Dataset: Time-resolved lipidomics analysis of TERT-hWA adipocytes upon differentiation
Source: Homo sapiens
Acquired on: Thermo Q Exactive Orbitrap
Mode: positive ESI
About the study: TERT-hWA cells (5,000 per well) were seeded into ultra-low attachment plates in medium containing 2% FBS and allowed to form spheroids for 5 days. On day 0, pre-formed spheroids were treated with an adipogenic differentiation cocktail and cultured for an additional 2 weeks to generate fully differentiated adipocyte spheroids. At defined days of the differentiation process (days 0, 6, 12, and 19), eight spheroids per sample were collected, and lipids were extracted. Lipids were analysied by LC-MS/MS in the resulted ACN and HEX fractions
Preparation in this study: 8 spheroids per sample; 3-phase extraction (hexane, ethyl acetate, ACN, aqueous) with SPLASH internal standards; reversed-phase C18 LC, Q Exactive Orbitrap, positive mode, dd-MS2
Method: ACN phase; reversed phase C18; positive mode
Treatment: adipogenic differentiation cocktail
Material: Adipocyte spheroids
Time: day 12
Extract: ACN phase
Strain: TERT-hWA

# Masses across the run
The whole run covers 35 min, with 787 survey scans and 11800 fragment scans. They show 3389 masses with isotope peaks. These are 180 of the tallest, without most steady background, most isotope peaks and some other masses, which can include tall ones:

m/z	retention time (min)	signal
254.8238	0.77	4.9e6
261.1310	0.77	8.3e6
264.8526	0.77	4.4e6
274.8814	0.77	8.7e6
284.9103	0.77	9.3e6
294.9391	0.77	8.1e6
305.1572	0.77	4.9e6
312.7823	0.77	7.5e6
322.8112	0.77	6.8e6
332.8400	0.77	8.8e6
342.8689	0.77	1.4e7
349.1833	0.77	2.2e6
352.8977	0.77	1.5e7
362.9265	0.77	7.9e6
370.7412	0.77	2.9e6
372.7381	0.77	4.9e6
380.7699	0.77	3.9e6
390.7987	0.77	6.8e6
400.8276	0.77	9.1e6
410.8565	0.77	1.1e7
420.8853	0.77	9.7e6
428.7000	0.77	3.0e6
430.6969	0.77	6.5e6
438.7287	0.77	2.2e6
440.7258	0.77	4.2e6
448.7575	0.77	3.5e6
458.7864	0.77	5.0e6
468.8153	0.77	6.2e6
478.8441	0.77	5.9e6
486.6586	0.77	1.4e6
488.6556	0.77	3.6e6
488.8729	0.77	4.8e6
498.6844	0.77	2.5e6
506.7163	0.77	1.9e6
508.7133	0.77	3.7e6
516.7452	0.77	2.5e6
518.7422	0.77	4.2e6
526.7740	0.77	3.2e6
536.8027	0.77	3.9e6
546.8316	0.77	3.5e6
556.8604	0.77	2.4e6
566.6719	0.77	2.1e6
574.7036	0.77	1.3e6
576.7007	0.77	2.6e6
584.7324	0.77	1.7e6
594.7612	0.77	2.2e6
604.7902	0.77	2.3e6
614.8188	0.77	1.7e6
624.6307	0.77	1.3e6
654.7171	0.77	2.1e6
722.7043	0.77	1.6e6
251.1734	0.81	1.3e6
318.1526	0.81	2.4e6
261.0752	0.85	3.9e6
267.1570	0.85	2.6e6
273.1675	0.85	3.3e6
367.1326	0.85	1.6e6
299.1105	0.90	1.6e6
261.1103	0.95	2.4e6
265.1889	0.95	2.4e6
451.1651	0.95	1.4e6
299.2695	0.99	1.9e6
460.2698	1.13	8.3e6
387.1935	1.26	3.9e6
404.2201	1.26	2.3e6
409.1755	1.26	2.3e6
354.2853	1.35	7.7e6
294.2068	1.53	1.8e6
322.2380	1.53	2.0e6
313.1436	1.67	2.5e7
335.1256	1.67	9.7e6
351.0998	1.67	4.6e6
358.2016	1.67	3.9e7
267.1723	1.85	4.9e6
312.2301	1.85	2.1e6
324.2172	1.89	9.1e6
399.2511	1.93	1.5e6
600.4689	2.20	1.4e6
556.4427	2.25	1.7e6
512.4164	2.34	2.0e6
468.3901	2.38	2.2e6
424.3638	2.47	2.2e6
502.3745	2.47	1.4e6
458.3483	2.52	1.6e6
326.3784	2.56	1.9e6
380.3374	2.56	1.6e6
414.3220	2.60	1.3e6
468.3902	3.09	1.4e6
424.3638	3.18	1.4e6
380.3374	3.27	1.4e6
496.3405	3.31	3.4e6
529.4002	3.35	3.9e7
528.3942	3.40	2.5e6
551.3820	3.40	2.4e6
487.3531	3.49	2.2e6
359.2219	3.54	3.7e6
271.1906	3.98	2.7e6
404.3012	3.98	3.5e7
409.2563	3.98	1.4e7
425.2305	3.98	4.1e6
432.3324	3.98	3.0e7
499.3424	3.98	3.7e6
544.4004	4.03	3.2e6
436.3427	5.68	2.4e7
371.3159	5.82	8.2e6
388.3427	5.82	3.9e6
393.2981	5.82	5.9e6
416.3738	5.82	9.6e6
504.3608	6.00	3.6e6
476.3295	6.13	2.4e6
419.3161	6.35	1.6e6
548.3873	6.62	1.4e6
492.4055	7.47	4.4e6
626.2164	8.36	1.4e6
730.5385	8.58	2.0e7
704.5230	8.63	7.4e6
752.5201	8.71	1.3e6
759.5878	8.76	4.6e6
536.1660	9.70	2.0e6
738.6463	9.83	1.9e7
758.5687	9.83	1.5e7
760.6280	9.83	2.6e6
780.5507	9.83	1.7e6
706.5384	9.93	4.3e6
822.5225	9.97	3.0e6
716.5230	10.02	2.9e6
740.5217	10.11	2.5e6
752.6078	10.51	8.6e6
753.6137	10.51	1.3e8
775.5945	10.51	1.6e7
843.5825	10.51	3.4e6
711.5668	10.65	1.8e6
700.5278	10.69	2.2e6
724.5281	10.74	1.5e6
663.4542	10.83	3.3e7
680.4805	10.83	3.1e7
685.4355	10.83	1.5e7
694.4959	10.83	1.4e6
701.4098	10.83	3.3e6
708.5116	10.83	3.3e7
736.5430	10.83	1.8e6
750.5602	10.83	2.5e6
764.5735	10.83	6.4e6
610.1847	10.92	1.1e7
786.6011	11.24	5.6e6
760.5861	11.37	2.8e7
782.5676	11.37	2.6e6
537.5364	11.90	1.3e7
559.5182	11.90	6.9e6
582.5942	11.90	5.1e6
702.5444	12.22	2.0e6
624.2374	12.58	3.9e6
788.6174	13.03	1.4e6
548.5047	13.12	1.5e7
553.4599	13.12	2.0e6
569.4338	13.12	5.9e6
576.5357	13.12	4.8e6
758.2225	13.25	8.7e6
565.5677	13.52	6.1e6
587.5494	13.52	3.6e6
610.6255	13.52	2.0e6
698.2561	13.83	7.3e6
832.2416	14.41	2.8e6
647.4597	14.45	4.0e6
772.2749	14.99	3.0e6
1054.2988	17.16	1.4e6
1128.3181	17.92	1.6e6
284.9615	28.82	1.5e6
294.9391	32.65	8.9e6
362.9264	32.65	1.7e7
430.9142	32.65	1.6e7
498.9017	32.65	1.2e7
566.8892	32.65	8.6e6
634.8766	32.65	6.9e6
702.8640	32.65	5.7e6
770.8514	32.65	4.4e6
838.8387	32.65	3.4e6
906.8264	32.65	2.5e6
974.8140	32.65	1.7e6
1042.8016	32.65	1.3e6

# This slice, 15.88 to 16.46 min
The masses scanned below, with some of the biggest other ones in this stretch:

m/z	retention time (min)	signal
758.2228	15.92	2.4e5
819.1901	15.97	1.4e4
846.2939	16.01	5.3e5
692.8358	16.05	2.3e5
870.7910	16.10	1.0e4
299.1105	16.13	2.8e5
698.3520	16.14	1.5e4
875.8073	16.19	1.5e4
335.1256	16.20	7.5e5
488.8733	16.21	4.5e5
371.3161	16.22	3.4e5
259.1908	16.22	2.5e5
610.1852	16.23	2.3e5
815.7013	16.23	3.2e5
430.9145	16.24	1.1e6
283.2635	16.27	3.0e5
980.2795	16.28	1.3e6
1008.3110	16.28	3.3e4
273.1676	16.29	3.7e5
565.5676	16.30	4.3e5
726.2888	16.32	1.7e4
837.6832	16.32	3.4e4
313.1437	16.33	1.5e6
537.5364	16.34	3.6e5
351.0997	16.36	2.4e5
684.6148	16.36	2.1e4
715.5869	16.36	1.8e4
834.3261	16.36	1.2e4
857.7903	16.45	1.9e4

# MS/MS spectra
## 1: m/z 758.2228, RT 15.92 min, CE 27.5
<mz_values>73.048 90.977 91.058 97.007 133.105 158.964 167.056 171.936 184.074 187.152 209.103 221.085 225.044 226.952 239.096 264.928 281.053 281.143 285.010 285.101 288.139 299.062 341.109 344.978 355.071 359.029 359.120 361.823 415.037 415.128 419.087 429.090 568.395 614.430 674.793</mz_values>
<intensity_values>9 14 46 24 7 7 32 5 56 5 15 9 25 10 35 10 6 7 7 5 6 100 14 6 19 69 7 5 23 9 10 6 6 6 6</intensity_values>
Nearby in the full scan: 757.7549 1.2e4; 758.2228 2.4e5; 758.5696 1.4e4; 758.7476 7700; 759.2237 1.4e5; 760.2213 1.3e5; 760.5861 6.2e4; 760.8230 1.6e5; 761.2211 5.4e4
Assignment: Likely siloxane background ion.

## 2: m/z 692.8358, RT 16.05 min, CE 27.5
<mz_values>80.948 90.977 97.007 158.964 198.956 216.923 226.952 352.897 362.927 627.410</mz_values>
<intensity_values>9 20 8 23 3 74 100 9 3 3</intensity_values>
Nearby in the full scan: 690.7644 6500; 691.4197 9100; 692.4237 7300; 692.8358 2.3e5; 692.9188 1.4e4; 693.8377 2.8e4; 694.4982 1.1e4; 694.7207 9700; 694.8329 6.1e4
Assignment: Likely inorganic or metal-containing ion.

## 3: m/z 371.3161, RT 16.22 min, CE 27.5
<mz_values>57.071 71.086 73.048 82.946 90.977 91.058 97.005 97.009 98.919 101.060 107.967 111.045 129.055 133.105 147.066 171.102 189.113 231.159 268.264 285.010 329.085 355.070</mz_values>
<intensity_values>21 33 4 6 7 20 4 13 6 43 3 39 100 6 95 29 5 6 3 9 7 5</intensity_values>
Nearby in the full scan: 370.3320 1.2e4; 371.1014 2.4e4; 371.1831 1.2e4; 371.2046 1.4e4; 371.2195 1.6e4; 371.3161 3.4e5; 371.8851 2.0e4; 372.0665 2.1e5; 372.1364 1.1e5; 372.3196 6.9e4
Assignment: Likely Di(2-ethylhexyl) adipate, CCCCC(CC)COC(=O)CCCCC(=O)OCC(CC)CCCC (C22H42O4, [M+H]+). Likely class: Fatty Acyls.
Peaks: 57.071 = C4H9+ (*CCCC) | 71.086 = C5H11+ | 101.060 = C5H9O2+ | 111.045 = C6H7O2+ | 129.055 = C6H9O3+ | 147.066 = C6H11O4+ | 171.102 = C9H15O3+ | 189.113 = C9H17O4+ | 231.159 = C12H23O4+
Structure candidates for C22H42O4 [M+H]+, most likely first: Di(2-ethylhexyl) adipate, CCCCC(CC)COC(=O)CCCCC(=O)OCC(CC)CCCC: 0.86 | not listed: 0.14

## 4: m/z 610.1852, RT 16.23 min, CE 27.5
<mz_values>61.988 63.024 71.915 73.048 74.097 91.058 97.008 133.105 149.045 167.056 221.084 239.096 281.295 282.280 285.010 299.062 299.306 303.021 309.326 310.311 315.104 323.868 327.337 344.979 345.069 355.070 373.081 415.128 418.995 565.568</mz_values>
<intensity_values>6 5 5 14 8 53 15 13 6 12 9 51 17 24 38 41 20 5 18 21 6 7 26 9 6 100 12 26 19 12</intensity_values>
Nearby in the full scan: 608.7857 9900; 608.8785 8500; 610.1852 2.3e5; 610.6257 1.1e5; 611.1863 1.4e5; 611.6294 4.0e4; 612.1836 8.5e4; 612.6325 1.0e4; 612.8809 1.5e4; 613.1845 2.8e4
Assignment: Likely siloxane background ion.

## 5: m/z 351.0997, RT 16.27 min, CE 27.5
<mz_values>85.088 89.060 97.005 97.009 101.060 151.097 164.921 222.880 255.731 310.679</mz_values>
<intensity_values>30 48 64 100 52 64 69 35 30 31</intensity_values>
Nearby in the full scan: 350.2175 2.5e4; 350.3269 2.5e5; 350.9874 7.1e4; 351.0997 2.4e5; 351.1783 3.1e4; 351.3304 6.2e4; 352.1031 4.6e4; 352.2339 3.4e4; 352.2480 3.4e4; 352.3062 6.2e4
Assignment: Ion formula C19H20KO4+; adduct and structure open. This ion alone may not settle the call.

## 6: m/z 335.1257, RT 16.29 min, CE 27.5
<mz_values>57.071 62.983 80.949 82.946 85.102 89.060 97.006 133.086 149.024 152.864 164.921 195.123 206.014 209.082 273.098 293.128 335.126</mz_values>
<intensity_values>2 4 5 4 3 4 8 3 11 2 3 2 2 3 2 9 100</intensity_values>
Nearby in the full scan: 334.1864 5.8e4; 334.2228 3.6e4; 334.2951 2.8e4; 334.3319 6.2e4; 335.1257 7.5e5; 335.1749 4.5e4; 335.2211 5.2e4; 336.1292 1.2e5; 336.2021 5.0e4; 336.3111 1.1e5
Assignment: Ion formula C19H20NaO4+; adduct and structure open. This ion alone may not settle the call.

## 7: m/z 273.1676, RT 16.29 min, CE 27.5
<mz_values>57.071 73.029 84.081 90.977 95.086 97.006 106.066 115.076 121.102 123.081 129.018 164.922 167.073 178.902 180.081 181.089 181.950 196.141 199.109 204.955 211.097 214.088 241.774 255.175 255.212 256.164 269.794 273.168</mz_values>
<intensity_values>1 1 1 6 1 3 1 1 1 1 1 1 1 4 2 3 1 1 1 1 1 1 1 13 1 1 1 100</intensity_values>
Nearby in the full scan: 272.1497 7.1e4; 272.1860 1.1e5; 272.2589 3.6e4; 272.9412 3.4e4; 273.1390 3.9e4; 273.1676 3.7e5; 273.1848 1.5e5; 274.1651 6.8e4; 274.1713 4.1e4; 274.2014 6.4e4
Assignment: Ion formula C12H26NaO5+; adduct and structure open. This ion alone may not settle the call.

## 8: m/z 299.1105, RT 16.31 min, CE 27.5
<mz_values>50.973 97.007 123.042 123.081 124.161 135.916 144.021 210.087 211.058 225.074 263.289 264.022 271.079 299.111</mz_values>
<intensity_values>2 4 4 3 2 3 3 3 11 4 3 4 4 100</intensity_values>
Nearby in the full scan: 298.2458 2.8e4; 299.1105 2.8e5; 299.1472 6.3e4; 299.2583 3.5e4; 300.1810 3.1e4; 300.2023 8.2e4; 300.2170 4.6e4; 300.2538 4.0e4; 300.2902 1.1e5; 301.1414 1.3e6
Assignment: [M+Na]+ of C12H20O7; a weak lead is Triethyl citrate, CCOC(=O)CC(O)(CC(=O)OCC)C(=O)OCC or something close to it. Likely class: Carboxylic acids and derivatives.
Peaks: 123.042 = C5H8NaO2+ | 123.081 = C8H11O+ | 211.058 = C8H12NaO5+ loss of C4H8O2 | 225.074 = C9H14NaO5+ loss of C3H6O2 | 271.079 = C10H16NaO7+ loss of C2H4 | 299.111 = precursor
Structure candidates for C12H20O7 [M+Na]+, most likely first: Triethyl citrate, CCOC(=O)CC(O)(CC(=O)OCC)C(=O)OCC: 0.39 | not listed: 0.61

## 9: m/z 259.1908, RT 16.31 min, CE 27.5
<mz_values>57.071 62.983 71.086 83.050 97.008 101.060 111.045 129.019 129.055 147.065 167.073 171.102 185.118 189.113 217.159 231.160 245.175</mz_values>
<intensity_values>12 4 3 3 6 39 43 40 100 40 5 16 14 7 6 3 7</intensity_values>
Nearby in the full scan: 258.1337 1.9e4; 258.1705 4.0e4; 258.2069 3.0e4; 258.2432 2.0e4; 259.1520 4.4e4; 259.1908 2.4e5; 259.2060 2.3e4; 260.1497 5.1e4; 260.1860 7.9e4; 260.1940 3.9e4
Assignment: Ion C14H27O4+, likely [M+H]+ of C14H26O4; structure open. Likely class: Fatty Acyls.
Peaks: 57.071 = C4H9+ | 101.060 = C5H9O2+ | 111.045 = C6H7O2+ | 129.055 = C6H9O3+ | 147.065 = C6H11O4+ | 171.102 = C9H15O3+ loss of C5H12O | 185.118 = C10H17O3+ loss of C4H10O | 189.113 = C9H17O4+ loss of C5H10 | 245.175 = C13H25O4+ loss of CH2

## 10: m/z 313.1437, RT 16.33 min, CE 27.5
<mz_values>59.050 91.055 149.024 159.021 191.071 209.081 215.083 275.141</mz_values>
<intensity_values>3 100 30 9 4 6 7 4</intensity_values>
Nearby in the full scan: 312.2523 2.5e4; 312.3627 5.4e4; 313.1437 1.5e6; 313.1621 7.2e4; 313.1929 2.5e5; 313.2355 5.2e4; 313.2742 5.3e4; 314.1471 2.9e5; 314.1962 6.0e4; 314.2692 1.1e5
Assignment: Likely Benzyl butyl phthalate, CCCCOC(=O)c1ccccc1C(=O)OCc1ccccc1 or a close isomer (C19H20O4, [M+H]+). Likely class: Benzene and substituted derivatives.
Peaks: 91.055 = C7H7+ | 149.024 = C8H5O3+ | 191.071 = C11H11O3+ | 209.081 = C11H13O4+

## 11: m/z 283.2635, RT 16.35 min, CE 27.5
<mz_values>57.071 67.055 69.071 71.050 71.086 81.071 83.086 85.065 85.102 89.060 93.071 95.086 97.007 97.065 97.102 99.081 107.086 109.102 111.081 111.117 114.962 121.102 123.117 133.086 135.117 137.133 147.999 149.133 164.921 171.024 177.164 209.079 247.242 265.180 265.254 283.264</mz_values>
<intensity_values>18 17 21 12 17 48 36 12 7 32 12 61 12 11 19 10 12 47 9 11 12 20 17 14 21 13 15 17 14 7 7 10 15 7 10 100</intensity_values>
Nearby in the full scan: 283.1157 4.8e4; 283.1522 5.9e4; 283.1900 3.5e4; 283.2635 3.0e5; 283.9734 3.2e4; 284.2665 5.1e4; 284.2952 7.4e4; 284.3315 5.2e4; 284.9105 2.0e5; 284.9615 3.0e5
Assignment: Ion C18H35O2+, likely [M+H]+ of C18H34O2; structure open.
Peaks: 57.071 = C4H9+ | 67.055 = C5H7+ | 69.071 = C5H9+ | 71.050 = C4H7O+ | 71.086 = C5H11+ | 81.071 = C6H9+ | 83.086 = C6H11+ | 85.065 = C5H9O+ | 85.102 = C6H13+ | 93.071 = C7H9+ | 95.086 = C7H11+ | 97.065 = C6H9O+ | 97.102 = C7H13+ | 99.081 = C6H11O+ | 107.086 = C8H11+ | 109.102 = C8H13+ | 111.081 = C7H11O+ | 111.117 = C8H15+ | 121.102 = C9H13+ | 123.117 = C9H15+ | 135.117 = C10H15+ | 137.133 = C10H17+ | 149.133 = C11H17+ | 247.242 = C18H31+ loss of 2 H2O | 265.254 = C18H33O+ loss of H2O | 283.264 = precursor

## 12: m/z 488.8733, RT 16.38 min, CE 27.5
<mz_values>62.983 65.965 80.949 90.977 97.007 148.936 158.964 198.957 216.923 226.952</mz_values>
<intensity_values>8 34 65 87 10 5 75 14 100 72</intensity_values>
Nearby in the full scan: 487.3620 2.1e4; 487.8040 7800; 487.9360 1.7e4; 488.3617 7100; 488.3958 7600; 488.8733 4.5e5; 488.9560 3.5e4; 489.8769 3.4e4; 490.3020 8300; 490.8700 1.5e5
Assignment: Likely inorganic or metal-containing ion.

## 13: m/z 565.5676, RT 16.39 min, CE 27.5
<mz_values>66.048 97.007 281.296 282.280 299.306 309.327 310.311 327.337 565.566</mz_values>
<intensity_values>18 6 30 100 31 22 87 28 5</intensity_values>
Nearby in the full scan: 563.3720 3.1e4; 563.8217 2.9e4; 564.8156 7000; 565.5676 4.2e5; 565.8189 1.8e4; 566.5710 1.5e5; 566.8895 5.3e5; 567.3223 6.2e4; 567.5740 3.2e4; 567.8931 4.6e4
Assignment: Likely N-[2-(hexadecanoylamino)ethyl]octadecanamide, CCCCCCCCCCCCCCCCCC(=O)NCCNC(=O)CCCCCCCCCCCCCCC or a close isomer (C36H72N2O2, [M+H]+).
Peaks: 281.296 = C18H37N2+ | 282.280 = C18H36NO+ | 299.306 = C18H39N2O+ | 309.327 = C20H41N2+ | 310.311 = C20H40NO+ | 327.337 = C20H43N2O+ | 565.566 = precursor

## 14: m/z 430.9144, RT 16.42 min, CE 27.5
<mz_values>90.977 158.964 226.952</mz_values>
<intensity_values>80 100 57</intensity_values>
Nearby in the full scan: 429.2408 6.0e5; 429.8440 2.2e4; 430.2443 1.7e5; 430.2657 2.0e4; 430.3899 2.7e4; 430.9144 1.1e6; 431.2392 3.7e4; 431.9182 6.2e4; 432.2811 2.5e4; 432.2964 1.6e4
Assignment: Likely salt cluster ion.

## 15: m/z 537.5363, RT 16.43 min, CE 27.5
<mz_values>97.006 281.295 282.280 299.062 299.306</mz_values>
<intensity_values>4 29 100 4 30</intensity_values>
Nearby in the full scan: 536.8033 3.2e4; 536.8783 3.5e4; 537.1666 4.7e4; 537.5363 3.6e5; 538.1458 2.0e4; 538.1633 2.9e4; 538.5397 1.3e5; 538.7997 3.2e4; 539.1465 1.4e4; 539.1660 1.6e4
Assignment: Likely N-[2-(hexadecanoylamino)ethyl]hexadecanamide, CCCCCCCCCCCCCCCC(=O)NCCNC(=O)CCCCCCCCCCCCCCC or a close isomer (C34H68N2O2, [M+H]+). Likely class: Fatty Acyls.
Peaks: 281.295 = C18H37N2+ | 282.280 = C18H36NO+ | 299.306 = C18H39N2O+

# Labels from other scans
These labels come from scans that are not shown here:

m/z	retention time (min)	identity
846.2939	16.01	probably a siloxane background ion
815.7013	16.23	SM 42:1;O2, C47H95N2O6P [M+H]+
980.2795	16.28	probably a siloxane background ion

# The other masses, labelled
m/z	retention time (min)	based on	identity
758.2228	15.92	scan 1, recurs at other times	probably a siloxane background ion (perhaps background, or a peak's tail)
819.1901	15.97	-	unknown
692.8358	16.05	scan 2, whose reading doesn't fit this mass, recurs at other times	unknown (perhaps background, or a peak's tail)
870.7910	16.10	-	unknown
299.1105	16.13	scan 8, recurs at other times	tentatively Triethyl citrate or an isomer, C12H20O7 [M+Na]+, usually a lab contaminant (perhaps background, or a peak's tail)
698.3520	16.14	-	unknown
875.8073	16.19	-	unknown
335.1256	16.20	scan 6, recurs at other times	probably C19H20NaO4+ (perhaps background, or a peak's tail)
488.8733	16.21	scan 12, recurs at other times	probably an inorganic or metal-containing ion (perhaps background, or a peak's tail)
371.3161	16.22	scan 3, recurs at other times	likely Di(2-ethylhexyl) adipate, C22H42O4 [M+H]+, usually a lab contaminant (perhaps background, or a peak's tail)
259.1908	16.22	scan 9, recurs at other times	probably C14H26O4 [M+H]+ (perhaps background, or a peak's tail)
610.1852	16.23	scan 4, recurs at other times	probably a siloxane background ion (perhaps background, or a peak's tail)
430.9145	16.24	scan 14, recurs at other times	probably a salt cluster ion (perhaps background, or a peak's tail)
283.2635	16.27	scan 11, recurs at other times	probably C18H34O2 [M+H]+ (perhaps background, or a peak's tail)
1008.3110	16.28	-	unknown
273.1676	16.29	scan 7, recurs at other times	probably C12H26NaO5+ (perhaps background, or a peak's tail)
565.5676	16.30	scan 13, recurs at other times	likely N-[2-(hexadecanoylamino)ethyl]octadecanamide or an isomer, C36H72N2O2 [M+H]+, usually a lab contaminant (perhaps background, or a peak's tail)
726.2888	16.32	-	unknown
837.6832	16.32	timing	probably [M+Na]+ of the molecule that gives 815.7013 (SM 42:1;O2)
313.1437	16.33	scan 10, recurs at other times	likely Benzyl butyl phthalate or an isomer, C19H20O4 [M+H]+, usually a lab contaminant (perhaps background, or a peak's tail)
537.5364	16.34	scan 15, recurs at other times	likely N-[2-(hexadecanoylamino)ethyl]hexadecanamide or an isomer, C34H68N2O2 [M+H]+, usually a lab contaminant (perhaps background, or a peak's tail)
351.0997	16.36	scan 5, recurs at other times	probably C19H20KO4+ (perhaps background, or a peak's tail)
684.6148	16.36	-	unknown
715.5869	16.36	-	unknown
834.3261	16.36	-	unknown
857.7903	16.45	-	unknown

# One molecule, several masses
- At 16.23 min, 2 masses probably come from one molecule, SM 42:1;O2 (C47H95N2O6P): 815.7013 [M+H]+ and 837.6832 [M+Na]+.